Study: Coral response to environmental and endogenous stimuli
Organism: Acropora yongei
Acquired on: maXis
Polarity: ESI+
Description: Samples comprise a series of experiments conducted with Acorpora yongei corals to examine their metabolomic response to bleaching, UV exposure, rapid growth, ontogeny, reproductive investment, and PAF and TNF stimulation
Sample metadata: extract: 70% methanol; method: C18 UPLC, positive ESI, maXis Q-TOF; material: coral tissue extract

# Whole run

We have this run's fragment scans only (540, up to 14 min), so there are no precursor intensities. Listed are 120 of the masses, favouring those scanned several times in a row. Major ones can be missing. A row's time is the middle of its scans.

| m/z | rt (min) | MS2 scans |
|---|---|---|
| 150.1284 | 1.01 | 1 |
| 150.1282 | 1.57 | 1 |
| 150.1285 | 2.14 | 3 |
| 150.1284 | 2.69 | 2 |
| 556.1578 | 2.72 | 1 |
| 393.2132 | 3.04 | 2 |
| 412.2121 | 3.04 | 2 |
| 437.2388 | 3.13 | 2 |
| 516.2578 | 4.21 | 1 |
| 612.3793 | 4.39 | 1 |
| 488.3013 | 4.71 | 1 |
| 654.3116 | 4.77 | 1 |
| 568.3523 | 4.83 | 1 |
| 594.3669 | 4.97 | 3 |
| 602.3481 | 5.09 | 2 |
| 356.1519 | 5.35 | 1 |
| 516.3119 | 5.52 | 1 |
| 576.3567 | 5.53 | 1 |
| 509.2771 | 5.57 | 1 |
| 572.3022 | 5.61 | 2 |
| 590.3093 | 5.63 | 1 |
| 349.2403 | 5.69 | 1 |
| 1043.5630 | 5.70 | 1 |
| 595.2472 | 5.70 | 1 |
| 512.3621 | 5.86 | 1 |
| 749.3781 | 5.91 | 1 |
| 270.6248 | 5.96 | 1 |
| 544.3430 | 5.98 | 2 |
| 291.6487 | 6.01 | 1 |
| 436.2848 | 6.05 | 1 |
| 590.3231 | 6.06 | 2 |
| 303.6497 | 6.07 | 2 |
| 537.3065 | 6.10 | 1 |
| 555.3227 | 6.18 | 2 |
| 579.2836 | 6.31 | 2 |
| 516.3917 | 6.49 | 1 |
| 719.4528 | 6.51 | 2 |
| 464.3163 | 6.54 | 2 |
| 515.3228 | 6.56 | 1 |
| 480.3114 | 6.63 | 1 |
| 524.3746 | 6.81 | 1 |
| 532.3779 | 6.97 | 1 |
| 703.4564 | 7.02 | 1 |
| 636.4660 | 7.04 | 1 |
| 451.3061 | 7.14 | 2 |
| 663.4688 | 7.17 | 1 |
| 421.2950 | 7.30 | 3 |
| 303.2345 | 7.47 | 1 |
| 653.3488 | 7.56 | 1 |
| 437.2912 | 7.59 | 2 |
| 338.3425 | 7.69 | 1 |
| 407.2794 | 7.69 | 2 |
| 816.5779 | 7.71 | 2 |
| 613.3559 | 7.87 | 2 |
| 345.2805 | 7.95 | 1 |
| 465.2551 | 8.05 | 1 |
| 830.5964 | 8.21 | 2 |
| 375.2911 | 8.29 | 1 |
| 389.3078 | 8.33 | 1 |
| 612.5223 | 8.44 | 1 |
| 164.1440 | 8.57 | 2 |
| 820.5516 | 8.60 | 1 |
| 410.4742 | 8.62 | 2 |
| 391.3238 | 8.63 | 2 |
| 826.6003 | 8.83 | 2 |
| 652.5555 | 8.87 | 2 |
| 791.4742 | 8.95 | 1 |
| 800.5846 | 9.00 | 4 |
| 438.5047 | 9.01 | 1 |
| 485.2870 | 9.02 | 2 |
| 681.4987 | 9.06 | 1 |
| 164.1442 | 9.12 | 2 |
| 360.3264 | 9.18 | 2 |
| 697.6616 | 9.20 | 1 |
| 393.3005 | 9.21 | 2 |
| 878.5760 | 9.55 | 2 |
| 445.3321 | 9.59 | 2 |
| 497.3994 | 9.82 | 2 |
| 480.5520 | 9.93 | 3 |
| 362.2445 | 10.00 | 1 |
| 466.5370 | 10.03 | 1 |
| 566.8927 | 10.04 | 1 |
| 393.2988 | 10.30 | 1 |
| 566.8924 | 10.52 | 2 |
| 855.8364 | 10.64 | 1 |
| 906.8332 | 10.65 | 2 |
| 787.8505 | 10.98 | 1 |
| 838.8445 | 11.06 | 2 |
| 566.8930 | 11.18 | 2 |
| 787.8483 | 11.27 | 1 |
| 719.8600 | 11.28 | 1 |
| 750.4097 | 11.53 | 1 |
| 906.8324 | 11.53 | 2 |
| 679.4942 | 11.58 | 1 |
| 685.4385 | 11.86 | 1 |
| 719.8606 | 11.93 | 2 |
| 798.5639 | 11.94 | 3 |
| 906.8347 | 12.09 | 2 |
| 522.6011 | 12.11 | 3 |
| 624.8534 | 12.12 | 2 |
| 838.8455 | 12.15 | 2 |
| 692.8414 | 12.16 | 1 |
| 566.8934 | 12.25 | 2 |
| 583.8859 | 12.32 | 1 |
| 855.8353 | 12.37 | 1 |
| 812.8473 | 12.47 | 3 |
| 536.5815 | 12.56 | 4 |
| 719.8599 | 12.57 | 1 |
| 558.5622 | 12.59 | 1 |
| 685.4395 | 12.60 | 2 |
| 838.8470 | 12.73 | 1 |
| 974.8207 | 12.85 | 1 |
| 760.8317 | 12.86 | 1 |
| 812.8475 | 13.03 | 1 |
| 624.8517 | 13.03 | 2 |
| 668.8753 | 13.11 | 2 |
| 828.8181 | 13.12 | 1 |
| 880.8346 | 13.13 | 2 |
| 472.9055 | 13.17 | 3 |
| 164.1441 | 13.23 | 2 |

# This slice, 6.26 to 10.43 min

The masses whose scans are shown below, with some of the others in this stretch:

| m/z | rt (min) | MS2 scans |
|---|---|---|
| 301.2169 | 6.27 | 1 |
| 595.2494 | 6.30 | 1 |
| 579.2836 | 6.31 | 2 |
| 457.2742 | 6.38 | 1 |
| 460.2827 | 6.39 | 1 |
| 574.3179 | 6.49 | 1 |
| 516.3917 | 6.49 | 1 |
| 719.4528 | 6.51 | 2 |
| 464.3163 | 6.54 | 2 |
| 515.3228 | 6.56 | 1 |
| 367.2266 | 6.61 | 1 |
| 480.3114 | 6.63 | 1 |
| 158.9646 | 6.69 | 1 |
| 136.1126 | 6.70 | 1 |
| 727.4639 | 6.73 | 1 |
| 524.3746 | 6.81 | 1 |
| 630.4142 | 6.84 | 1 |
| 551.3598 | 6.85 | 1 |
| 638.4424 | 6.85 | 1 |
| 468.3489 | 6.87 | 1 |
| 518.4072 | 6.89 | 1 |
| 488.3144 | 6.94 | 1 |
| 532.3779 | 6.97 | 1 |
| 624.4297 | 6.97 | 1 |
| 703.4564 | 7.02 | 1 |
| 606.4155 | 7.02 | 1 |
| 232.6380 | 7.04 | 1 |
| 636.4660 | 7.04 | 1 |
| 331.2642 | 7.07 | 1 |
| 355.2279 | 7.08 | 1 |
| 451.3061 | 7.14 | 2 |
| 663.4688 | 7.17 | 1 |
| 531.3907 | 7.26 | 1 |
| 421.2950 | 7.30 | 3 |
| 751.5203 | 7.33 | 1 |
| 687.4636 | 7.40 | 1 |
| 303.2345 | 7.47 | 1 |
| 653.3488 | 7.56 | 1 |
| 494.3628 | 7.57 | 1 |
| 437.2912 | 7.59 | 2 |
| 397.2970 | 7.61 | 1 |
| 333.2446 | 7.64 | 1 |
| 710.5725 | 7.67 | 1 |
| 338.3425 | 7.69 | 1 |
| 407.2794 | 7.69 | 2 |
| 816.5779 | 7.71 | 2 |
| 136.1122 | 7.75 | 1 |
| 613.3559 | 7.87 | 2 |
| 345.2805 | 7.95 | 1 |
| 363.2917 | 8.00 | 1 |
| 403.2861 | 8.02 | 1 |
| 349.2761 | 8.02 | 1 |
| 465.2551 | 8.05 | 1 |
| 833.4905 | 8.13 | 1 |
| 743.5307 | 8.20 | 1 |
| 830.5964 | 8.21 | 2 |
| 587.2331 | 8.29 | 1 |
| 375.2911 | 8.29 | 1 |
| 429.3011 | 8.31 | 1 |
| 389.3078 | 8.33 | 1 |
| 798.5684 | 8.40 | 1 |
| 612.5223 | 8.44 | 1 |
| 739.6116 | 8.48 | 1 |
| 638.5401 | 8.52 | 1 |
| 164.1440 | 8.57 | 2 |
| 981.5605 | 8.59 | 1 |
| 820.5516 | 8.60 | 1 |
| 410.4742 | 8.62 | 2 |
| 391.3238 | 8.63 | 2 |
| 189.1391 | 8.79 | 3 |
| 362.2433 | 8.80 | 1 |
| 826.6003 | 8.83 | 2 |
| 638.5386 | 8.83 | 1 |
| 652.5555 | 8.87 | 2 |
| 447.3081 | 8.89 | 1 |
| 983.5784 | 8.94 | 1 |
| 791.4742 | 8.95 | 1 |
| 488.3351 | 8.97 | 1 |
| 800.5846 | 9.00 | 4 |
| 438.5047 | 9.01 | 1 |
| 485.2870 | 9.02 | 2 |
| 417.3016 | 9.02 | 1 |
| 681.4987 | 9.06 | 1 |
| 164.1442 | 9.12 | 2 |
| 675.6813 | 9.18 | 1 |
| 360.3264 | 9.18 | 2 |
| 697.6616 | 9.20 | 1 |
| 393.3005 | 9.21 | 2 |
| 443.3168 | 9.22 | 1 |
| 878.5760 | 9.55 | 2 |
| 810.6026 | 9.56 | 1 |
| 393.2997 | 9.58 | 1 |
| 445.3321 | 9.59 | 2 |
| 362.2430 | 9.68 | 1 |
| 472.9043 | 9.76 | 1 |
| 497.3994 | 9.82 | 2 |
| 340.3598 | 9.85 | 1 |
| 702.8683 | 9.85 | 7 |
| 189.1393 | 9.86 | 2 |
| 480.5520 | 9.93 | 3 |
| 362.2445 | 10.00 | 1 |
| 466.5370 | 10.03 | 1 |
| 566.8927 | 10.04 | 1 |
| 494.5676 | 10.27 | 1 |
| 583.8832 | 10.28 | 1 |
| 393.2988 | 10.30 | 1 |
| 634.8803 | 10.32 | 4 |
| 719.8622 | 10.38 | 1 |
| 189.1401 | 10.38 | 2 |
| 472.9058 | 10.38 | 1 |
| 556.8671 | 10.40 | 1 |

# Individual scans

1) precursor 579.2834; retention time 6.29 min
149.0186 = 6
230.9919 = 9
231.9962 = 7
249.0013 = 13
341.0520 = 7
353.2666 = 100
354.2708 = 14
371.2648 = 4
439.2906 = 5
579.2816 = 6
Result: A weak lead: SQMG 16:0, C25H48O11S, [M+Na]+.
Annotated peaks: 579.2816 C25H48NaO11S+ (precursor); 439.2906 C21H43O9+; 371.2648 C21H39O3S+

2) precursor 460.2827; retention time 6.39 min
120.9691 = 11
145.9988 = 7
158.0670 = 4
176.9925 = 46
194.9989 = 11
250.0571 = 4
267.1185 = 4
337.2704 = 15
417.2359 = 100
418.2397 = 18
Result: A weak lead: LPE O-16:1, C21H44NO6P, [M+Na]+.
Annotated peaks: 417.2359 C19H39NaO6P+; 337.2704 C19H38NaO3+; 176.9925 C3H7NaO5P+; 120.9691 C2H2O4P+

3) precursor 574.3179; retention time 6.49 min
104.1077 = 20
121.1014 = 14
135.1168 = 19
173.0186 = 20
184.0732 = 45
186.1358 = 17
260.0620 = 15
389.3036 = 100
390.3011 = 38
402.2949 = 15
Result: A weak lead: LPS 22:4, C28H48NO9P, [M+H]+. This scan alone may not settle the call.
Annotated peaks: 390.3011 C24H40NO3+; 389.3036 C25H41O3+; 184.0732 C5H15NO4P+; 135.1168 C10H15+; 121.1014 C9H13+; 104.1077 C5H14NO+

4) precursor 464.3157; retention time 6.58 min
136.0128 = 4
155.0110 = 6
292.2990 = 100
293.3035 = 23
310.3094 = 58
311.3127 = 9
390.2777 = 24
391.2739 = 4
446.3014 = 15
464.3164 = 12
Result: Best ion formula, uncertain: C23H47NO6P+. This scan alone may not settle the call.
Annotated peaks: 464.3164 C23H47NO6P+ (precursor); 446.3014 C23H45NO5P+; 390.2777 C20H41NO4P+; 310.3094 C20H40NO+; 292.2990 C20H38N+

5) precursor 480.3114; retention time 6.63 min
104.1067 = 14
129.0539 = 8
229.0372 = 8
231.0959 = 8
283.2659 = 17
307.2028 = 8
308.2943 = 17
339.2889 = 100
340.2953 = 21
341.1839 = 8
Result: Best ion formula, uncertain: C23H47NO7P+. Likely class: Glycerophospholipids.
Annotated peaks: 339.2889 C21H39O3+; 308.2943 C20H38NO+; 307.2028 C15H32O4P+; 283.2659 C18H35O2+; 129.0539 C6H9O3+; 104.1067 C5H14NO+

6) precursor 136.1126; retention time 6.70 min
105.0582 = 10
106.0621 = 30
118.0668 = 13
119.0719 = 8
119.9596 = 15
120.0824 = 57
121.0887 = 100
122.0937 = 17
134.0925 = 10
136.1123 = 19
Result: Best ion formula, uncertain: C9H14N+. This scan alone may not settle the call.
Annotated peaks: 136.1123 C9H14N+ (precursor); 120.0824 C8H10N+

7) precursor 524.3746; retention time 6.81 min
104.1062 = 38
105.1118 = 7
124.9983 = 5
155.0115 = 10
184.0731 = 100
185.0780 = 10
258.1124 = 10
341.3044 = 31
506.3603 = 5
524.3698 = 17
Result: The ion is C26H55NO7P+. Likely class: Glycerophospholipids. This scan alone may not settle the call.
Annotated peaks: 524.3698 C26H55NO7P+ (precursor); 506.3603 C26H53NO6P+; 341.3044 C21H41O3+; 184.0731 C5H15NO4P+; 124.9983 C2H6O4P+; 104.1062 C5H14NO+

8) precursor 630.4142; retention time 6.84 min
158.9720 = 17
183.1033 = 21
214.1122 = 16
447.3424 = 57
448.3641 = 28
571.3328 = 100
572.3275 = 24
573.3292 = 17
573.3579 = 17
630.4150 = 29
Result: A weak lead: PC 23:0, C31H62NO8P, [M+Na]+. This ion alone may not settle the call.
Annotated peaks: 630.4150 C31H62NNaO8P+ (precursor); 573.3579 C28H55NaO8P+; 572.3275 C27H52NNaO8P+; 571.3328 C28H53NaO8P+; 183.1033 C10H15O3+

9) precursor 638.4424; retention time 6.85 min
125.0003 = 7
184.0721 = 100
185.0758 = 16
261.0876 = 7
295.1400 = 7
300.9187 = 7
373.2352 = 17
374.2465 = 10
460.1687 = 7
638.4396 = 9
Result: A weak lead: PS O-26:0, C32H64NO9P, [M+H]+. This scan alone may not settle the call.
Annotated peaks: 638.4396 C32H65NO9P+ (precursor); 374.2465 C19H37NO4P+; 373.2352 C16H38O7P+; 261.0876 C11H18O5P+; 184.0721 C5H15NO4P+; 125.0003 C2H6O4P+

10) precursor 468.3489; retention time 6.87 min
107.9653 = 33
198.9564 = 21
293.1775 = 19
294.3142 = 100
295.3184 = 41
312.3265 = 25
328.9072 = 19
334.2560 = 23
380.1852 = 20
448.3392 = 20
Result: Best ion formula, uncertain: C23H51NO6P+. This scan alone may not settle the call.

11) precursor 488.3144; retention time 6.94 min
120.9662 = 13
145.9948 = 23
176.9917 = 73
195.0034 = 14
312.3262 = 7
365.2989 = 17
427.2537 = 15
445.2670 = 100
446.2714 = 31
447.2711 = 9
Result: A weak lead: LPE O-18:1, C23H48NO6P, [M+Na]+.
Annotated peaks: 445.2670 C21H43NaO6P+; 427.2537 C21H41NaO5P+; 365.2989 C21H42NaO3+; 312.3262 C20H42NO+; 176.9917 C3H7NaO5P+

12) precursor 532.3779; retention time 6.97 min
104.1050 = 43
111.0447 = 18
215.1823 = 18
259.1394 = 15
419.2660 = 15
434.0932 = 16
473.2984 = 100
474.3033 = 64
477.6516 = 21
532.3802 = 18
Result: The ion is C26H56NNaO6P+. This scan alone may not settle the call.

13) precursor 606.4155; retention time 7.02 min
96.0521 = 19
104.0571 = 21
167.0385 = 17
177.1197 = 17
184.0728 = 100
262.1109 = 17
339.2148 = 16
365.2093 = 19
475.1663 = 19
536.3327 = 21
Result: A weak lead: PC 23:1, C31H60NO8P, [M+H]+.

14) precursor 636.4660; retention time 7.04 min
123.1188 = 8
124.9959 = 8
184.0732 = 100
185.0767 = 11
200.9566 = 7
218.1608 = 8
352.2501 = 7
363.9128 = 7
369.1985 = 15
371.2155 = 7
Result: Probably PC 25:0, C33H66NO8P, as [M+H]+.
Annotated peaks: 371.2155 C16H36O7P+; 184.0732 C5H15NO4P+

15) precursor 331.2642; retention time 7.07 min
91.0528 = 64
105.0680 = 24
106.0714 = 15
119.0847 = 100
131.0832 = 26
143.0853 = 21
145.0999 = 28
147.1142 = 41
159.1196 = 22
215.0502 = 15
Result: The ion is C22H35O2+. Much of the strong signal is not assigned to this ion.

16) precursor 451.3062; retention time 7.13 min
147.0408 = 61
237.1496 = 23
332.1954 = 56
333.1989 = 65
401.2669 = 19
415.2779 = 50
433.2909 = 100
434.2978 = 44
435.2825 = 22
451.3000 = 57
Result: Ion C24H44NaO6+, likely [M+Na]+ of C24H44O6; structure open. This scan alone may not settle the call.
Annotated peaks: 451.3000 C24H44NaO6+ (precursor); 433.2909 C24H42NaO5+; 237.1496 C14H21O3+; 147.0408 C7H8NaO2+

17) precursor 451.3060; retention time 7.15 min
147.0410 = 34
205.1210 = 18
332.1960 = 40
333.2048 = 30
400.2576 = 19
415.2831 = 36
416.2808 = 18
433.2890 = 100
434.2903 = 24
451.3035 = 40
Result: Ion C24H44NaO6+, likely [M+Na]+ of C24H44O6; structure open. This scan alone may not settle the call.
Annotated peaks: 451.3035 C24H44NaO6+ (precursor); 433.2890 C24H42NaO5+; 333.2048 C18H30NaO4+; 147.0410 C7H8NaO2+

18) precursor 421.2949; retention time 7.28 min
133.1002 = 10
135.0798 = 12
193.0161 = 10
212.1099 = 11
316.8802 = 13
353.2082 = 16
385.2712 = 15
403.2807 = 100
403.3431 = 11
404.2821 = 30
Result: Best ion formula, uncertain: C25H41O5+.
Annotated peaks: 403.2807 C25H39O4+; 385.2712 C25H37O3+; 135.0798 C9H11O+; 133.1002 C10H13+

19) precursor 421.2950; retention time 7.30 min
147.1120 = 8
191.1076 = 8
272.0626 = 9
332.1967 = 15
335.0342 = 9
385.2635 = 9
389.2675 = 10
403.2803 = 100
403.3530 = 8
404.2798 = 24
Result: Best ion formula, uncertain: C25H41O5+. This scan alone may not settle the call.
Annotated peaks: 403.2803 C25H39O4+; 389.2675 C24H37O4+; 191.1076 C12H15O2+

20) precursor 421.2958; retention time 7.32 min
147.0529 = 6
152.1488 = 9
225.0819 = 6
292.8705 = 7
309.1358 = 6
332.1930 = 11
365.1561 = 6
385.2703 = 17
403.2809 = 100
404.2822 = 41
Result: Best ion formula, uncertain: C25H41O5+.
Annotated peaks: 403.2809 C25H39O4+; 385.2703 C25H37O3+

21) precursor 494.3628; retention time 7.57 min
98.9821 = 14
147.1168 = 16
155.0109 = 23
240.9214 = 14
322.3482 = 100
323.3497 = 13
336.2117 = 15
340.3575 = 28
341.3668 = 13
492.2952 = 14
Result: A weak lead: LPE O-20:1, C25H52NO6P, [M+H]+. This scan alone may not settle the call.
Annotated peaks: 340.3575 C22H46NO+; 322.3482 C22H44N+; 147.1168 C11H15+

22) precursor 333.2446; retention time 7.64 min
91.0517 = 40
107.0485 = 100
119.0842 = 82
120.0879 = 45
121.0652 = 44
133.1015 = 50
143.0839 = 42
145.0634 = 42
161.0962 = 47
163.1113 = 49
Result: Best ion formula, uncertain: C21H33O3+.
Annotated peaks: 163.1113 C11H15O+; 161.0962 C11H13O+; 145.0634 C10H9O+; 143.0839 C11H11+; 133.1015 C10H13+; 121.0652 C8H9O+; 119.0842 C9H11+; 107.0485 C7H7O+

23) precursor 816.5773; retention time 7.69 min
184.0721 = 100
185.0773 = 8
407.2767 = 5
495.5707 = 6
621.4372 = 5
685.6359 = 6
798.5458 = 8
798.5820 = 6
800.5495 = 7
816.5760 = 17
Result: A weak lead: PC 36:3;O2, C44H82NO10P, [M+H]+. This scan alone may not settle the call.
Annotated peaks: 816.5760 C44H83NO10P+ (precursor); 800.5495 C43H79NO10P+; 184.0721 C5H15NO4P+

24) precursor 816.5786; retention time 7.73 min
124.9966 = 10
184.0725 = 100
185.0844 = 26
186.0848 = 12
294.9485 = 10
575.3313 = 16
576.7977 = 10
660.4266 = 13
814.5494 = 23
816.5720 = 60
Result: A weak lead: PC 36:3;O2, C44H82NO10P, [M+H]+. This scan alone may not settle the call.
Annotated peaks: 816.5720 C44H83NO10P+ (precursor); 660.4266 C34H63NO9P+; 575.3313 C29H52O9P+; 184.0725 C5H15NO4P+

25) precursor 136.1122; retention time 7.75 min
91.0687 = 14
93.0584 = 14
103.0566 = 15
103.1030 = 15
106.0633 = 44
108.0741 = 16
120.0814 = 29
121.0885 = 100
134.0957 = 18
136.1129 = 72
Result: Best ion formula, uncertain: C9H14N+. This scan alone may not settle the call.
Annotated peaks: 136.1129 C9H14N+ (precursor); 120.0814 C8H10N+; 106.0633 C7H8N+

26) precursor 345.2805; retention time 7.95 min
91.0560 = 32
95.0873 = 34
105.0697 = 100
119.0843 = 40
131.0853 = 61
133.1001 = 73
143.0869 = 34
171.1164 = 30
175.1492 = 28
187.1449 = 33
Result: Best ion formula, uncertain: C23H37O2+.
Annotated peaks: 175.1492 C13H19+; 171.1164 C13H15+; 143.0869 C11H11+; 133.1001 C10H13+; 131.0853 C10H11+; 119.0843 C9H11+; 105.0697 C8H9+; 95.0873 C7H11+; 91.0560 C7H7+
Chance of each structure for C23H36O2 [M+H]+: 15% Becocalcidiol, C=C1C(O)CC(=CC=C2CCCC3(C)C2CCC3C(C)CC)CC1O; 7% COC1CC2C3CCC(C(C)C=O)C3(C)CCC2C2(C)CCC3CC312; 78% none of these

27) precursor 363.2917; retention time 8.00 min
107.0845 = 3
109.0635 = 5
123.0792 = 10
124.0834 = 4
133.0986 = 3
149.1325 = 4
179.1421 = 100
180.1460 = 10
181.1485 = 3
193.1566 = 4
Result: Tentatively methyl 11-(3,4-dimethyl-5-pentylfuran-2-yl)undec-10-enoate, CCCCCc1oc(C=CCCCCCCCCC(=O)OC)c(C)c1C or a related isomer (C23H38O3, [M+H]+). Likely class: Fatty Acyls.
Annotated peaks: 179.1421 C12H19O+; 123.0792 C8H11O+; 109.0635 C7H9O+
Chance of each structure for C23H38O3 [M+H]+: 39% methyl 11-(3,4-dimethyl-5-pentylfuran-2-yl)undec-10-enoate, CCCCCc1oc(C=CCCCCCCCCC(=O)OC)c(C)c1C; 61% none of these

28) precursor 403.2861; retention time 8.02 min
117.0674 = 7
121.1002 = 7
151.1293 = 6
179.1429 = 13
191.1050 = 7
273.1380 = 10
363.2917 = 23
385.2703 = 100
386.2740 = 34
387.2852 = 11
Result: Best ion formula, uncertain: C23H40NaO4+. This scan alone may not settle the call.
Annotated peaks: 385.2703 C23H38NaO3+; 363.2917 C23H39O3+; 179.1429 C12H19O+

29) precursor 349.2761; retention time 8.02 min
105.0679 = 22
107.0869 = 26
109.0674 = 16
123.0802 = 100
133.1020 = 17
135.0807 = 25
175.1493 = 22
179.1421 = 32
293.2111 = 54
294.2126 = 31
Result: Best ion formula, uncertain: C22H37O3+.
Annotated peaks: 293.2111 C18H29O3+; 179.1421 C12H19O+; 175.1493 C13H19+; 135.0807 C9H11O+; 133.1020 C10H13+; 123.0802 C8H11O+; 107.0869 C8H11+; 105.0679 C8H9+
Chance of each structure for C22H36O3 [M+H]+: 13% COCC1CC2(C)C(CCC3C2CCC2(C)C3CCC2(C)O)CC1=O; 4% pacificin K, CC(=O)OC1C=C(C)CCC(C)(CCC=C(C)C)C2CC2C(C)(O)C1; 3% CCCC=Cc1oc(CCCCCCCCCCC(=O)O)c(C)c1C; 80% none of these

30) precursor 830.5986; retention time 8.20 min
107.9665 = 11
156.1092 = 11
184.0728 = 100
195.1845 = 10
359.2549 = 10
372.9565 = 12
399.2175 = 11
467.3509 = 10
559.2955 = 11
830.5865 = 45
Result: Best ion formula, uncertain: C45H85NO10P+.
Annotated peaks: 830.5865 C45H85NO10P+ (precursor); 467.3509 C24H52O6P+; 359.2549 C23H35O3+; 184.0728 C5H15NO4P+

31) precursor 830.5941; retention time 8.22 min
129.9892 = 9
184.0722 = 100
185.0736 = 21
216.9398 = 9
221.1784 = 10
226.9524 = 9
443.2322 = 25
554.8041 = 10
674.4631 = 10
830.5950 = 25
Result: Best ion formula, uncertain: C45H85NO10P+.
Annotated peaks: 830.5950 C45H85NO10P+ (precursor); 184.0722 C5H15NO4P+

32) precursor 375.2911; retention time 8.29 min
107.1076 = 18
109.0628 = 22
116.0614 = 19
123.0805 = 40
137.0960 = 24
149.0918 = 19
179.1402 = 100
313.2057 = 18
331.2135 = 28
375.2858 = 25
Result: Best ion formula, uncertain: C24H39O3+. Much of the strong signal is not assigned to this ion.

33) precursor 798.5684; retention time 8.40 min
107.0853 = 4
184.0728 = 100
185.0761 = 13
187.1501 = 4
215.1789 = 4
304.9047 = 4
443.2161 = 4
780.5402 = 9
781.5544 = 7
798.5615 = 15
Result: Best ion formula, uncertain: C44H81NO9P+.
Annotated peaks: 798.5615 C44H81NO9P+ (precursor); 443.2161 C22H36O7P+; 215.1789 C16H23+; 187.1501 C14H19+; 184.0728 C5H15NO4P+

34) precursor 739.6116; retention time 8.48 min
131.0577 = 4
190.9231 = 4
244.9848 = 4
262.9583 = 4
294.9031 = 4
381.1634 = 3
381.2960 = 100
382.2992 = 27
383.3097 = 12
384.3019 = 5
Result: Best ion formula, uncertain: C42H84NaO8+. This scan alone may not settle the call.
Annotated peaks: 383.3097 C21H44NaO4+

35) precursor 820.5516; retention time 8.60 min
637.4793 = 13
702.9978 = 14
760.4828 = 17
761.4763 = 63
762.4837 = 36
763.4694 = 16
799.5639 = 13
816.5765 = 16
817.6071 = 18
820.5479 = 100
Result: A weak lead: PC 36:4;O, C44H80NO9P, [M+Na]+.
Annotated peaks: 820.5479 C44H80NNaO9P+ (precursor); 761.4763 C41H71NaO9P+; 760.4828 C41H72NNaO8P+

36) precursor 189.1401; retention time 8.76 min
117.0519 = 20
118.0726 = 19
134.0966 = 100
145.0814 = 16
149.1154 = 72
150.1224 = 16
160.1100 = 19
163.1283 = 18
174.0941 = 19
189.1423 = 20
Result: Best ion formula, uncertain: C12H17N2+. This scan alone may not settle the call. Much of the strong signal is not assigned to this ion.

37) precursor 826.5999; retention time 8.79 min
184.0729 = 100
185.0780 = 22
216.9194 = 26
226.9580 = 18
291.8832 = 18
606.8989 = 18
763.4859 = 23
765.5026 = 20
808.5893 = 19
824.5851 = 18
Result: Best ion formula, uncertain: C46H85NO9P+. This scan alone may not settle the call.

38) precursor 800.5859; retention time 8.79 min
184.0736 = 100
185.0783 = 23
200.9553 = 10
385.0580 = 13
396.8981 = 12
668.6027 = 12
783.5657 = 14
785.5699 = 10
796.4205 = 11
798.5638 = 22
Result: A weak lead: PC 36:3;O, C44H82NO9P, [M+H]+.
Annotated peaks: 668.6027 C41H83NO3P+

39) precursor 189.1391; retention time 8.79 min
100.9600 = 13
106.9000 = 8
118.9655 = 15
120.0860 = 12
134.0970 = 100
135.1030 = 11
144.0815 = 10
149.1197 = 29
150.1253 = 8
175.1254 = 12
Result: Ion C12H17N2+, likely [M+H]+ of C12H16N2; structure open.
Annotated peaks: 144.0815 C10H10N+; 134.0970 C9H12N+

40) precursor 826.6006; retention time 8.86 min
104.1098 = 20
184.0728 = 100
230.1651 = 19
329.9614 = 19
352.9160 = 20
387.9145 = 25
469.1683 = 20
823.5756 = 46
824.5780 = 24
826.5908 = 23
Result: Best ion formula, uncertain: C46H85NO9P+. This scan alone may not settle the call.

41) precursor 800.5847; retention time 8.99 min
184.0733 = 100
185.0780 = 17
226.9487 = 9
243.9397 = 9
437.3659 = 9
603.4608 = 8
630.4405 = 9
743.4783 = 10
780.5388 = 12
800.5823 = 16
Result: A weak lead: PC O-36:4;O2, C44H82NO9P, [M+H]+. This scan alone may not settle the call.
Annotated peaks: 800.5823 C44H83NO9P+ (precursor); 603.4608 C37H63O6+; 184.0733 C5H15NO4P+

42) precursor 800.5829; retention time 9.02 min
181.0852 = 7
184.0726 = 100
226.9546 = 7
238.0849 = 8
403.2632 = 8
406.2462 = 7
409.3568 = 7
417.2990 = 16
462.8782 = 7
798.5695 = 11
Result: Best ion formula, uncertain: C44H83NO9P+.
Annotated peaks: 417.2990 C26H41O4+; 184.0726 C5H15NO4P+; 181.0852 C10H13O3+

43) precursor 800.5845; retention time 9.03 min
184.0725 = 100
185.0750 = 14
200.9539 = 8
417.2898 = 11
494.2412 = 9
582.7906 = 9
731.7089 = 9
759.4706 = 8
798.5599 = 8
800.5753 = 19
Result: A weak lead: PC 36:3;O, C44H82NO9P, [M+H]+.
Annotated peaks: 800.5753 C44H83NO9P+ (precursor); 184.0725 C5H15NO4P+

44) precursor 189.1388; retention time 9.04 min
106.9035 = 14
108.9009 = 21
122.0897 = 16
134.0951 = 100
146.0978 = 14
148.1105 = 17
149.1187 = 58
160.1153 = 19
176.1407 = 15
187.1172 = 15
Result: The ion is C12H17N2+. This scan alone may not settle the call.
Annotated peaks: 148.1105 C10H14N+; 146.0978 C10H12N+; 134.0951 C9H12N+

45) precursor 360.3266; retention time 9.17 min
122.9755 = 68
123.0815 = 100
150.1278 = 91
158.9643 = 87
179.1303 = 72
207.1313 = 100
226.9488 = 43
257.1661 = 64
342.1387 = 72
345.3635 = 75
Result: Best ion formula, uncertain: C22H43NNaO+. This ion alone may not settle the call. Much of the strong signal is not assigned to this ion.

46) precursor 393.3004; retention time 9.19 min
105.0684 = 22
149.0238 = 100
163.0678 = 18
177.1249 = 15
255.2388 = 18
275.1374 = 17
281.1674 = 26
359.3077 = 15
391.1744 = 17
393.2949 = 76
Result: The ion is C22H42NaO4+. This scan alone may not settle the call.

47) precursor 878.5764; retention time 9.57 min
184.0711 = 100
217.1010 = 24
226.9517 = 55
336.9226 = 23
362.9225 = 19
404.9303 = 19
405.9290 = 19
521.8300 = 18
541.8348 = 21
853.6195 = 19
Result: Best ion formula, uncertain: C52H81NO8P+. This scan alone may not settle the call. Much of the strong signal is not assigned to this ion.

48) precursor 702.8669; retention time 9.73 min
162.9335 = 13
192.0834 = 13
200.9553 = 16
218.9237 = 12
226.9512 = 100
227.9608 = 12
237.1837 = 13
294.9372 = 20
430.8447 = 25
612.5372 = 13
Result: Likely salt cluster ion. This scan alone may not settle the call.

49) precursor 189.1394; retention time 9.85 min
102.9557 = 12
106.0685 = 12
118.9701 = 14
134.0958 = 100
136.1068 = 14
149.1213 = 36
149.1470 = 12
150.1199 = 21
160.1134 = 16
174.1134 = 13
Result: Best ion formula, uncertain: C12H17N2+.
Annotated peaks: 160.1134 C11H14N+; 134.0958 C9H12N+
Chance of each structure for C12H16N2 [M+H]+: 26% Ipidacrine, Nc1c2c(nc3c1CCC3)CCCC2; 74% none of these

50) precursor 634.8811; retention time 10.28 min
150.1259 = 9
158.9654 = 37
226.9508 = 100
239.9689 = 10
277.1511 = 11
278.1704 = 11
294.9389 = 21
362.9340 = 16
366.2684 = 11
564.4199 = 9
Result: Likely salt cluster ion. This scan alone may not settle the call.

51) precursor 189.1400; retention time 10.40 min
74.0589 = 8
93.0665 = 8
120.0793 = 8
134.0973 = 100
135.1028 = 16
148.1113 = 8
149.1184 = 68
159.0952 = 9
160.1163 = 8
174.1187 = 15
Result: The ion is C12H17N2+. This scan alone may not settle the call.
Annotated peaks: 148.1113 C10H14N+; 134.0973 C9H12N+; 120.0793 C8H10N+

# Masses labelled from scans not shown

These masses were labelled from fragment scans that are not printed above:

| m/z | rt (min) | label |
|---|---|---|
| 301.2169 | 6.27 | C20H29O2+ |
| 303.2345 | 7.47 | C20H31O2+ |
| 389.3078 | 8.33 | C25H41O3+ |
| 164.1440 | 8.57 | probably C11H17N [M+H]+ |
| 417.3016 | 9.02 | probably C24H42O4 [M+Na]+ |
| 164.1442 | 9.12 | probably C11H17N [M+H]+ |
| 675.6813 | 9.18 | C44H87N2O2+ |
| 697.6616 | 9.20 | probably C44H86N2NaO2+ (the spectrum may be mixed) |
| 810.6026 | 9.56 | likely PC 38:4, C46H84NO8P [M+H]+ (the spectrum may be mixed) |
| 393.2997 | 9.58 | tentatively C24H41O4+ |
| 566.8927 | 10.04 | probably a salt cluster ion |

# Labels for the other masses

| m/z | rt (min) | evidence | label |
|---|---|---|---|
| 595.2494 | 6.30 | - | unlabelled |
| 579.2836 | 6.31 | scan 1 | tentatively SQMG 16:0, C25H48O11S [M+Na]+ |
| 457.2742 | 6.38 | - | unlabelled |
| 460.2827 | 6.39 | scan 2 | tentatively LPE O-16:1, C21H44NO6P [M+Na]+ |
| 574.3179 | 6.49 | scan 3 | tentatively LPS 22:4, C28H48NO9P [M+H]+ |
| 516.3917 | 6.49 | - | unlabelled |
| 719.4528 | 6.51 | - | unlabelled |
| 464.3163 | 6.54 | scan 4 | tentatively C23H47NO6P+ |
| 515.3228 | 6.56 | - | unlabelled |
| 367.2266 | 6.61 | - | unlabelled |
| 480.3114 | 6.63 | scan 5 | tentatively C23H47NO7P+ |
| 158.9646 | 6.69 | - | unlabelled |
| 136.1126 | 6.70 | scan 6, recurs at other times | tentatively C9H14N+ (perhaps background, or a peak's tail) |
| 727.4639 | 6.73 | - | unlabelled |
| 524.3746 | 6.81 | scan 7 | probably C26H55NO7P+ |
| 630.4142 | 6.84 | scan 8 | tentatively PC 23:0, C31H62NO8P [M+Na]+ |
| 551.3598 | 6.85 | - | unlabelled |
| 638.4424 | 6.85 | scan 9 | tentatively PS O-26:0, C32H64NO9P [M+H]+ |
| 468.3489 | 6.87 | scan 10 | tentatively C23H51NO6P+ |
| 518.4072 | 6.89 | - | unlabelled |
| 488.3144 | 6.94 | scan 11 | tentatively LPE O-18:1, C23H48NO6P [M+Na]+ |
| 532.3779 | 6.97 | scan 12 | probably C26H56NNaO6P+ |
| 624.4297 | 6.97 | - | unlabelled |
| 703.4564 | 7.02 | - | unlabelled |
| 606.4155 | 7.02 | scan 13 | tentatively PC 23:1, C31H60NO8P [M+H]+ |
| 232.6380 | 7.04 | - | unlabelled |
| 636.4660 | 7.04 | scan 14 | likely PC 25:0, C33H66NO8P [M+H]+ |
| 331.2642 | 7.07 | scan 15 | probably C22H35O2+ (the spectrum may be mixed) |
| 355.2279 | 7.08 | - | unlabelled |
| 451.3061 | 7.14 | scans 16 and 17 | probably C24H44O6 [M+Na]+ |
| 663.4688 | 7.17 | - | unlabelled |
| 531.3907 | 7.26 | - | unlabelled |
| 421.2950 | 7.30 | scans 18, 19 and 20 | tentatively C25H41O5+ |
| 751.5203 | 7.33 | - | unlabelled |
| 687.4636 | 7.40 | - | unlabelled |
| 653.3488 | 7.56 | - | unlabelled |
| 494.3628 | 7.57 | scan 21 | tentatively LPE O-20:1, C25H52NO6P [M+H]+ |
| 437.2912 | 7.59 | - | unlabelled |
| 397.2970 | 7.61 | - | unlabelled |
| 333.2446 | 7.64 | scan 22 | tentatively C21H33O3+ |
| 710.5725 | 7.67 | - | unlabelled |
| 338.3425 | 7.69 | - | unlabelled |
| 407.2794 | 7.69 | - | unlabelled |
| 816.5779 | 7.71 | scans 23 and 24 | tentatively PC 36:3;O2, C44H82NO10P [M+H]+ |
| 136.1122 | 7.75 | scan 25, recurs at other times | tentatively C9H14N+ (perhaps background, or a peak's tail) |
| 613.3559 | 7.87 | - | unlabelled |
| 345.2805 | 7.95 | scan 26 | tentatively C23H37O2+ |
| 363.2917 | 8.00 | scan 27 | tentatively methyl 11-(3,4-dimethyl-5-pentylfuran-2-yl)undec-10-enoate or an isomer, C23H38O3 [M+H]+ |
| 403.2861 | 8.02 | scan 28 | tentatively C23H40NaO4+ |
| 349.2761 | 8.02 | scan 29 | tentatively C22H37O3+ |
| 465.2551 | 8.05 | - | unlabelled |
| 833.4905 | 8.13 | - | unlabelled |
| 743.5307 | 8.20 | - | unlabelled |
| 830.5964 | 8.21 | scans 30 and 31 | tentatively C45H85NO10P+ |
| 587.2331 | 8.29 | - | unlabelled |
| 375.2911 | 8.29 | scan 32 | tentatively C24H39O3+ (the spectrum may be mixed) |
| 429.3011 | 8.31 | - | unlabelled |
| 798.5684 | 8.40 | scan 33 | tentatively C44H81NO9P+ |
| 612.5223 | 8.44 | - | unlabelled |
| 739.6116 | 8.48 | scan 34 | tentatively C42H84NaO8+ |
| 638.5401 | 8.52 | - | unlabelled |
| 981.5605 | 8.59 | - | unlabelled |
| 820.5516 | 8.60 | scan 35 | tentatively PC 36:4;O, C44H80NO9P [M+Na]+ |
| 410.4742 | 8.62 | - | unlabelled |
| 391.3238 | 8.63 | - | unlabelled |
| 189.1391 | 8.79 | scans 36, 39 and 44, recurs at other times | probably C12H16N2 [M+H]+ (perhaps background, or a peak's tail) |
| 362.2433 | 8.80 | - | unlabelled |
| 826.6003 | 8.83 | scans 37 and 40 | tentatively C46H85NO9P+ |
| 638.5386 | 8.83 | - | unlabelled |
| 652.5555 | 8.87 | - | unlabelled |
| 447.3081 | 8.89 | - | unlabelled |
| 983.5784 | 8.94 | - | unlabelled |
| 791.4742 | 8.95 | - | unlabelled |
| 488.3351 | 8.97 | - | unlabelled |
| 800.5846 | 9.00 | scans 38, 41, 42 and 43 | tentatively PC 36:3;O, C44H82NO9P [M+H]+ |
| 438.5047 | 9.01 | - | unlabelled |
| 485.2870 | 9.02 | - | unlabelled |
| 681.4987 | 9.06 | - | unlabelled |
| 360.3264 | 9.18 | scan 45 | tentatively C22H43NNaO+ (the spectrum may be mixed) |
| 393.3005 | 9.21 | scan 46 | probably C22H42NaO4+ |
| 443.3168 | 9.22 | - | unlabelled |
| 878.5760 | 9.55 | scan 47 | tentatively C52H81NO8P+ (the spectrum may be mixed) |
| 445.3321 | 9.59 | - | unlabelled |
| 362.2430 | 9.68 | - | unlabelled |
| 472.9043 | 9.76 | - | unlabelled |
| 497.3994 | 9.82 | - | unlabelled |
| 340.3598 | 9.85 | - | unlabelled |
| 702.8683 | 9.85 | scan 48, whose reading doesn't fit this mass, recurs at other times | unlabelled (perhaps background, or a peak's tail) |
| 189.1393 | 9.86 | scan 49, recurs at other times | tentatively C12H17N2+ (perhaps background, or a peak's tail) |
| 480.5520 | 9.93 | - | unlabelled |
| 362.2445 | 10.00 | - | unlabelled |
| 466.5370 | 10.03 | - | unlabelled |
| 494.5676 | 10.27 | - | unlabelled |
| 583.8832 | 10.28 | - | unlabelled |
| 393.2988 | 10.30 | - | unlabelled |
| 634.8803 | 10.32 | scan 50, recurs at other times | probably a salt cluster ion (perhaps background, or a peak's tail) |
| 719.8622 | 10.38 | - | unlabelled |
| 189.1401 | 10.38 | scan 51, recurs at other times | probably C12H17N2+ (perhaps background, or a peak's tail) |
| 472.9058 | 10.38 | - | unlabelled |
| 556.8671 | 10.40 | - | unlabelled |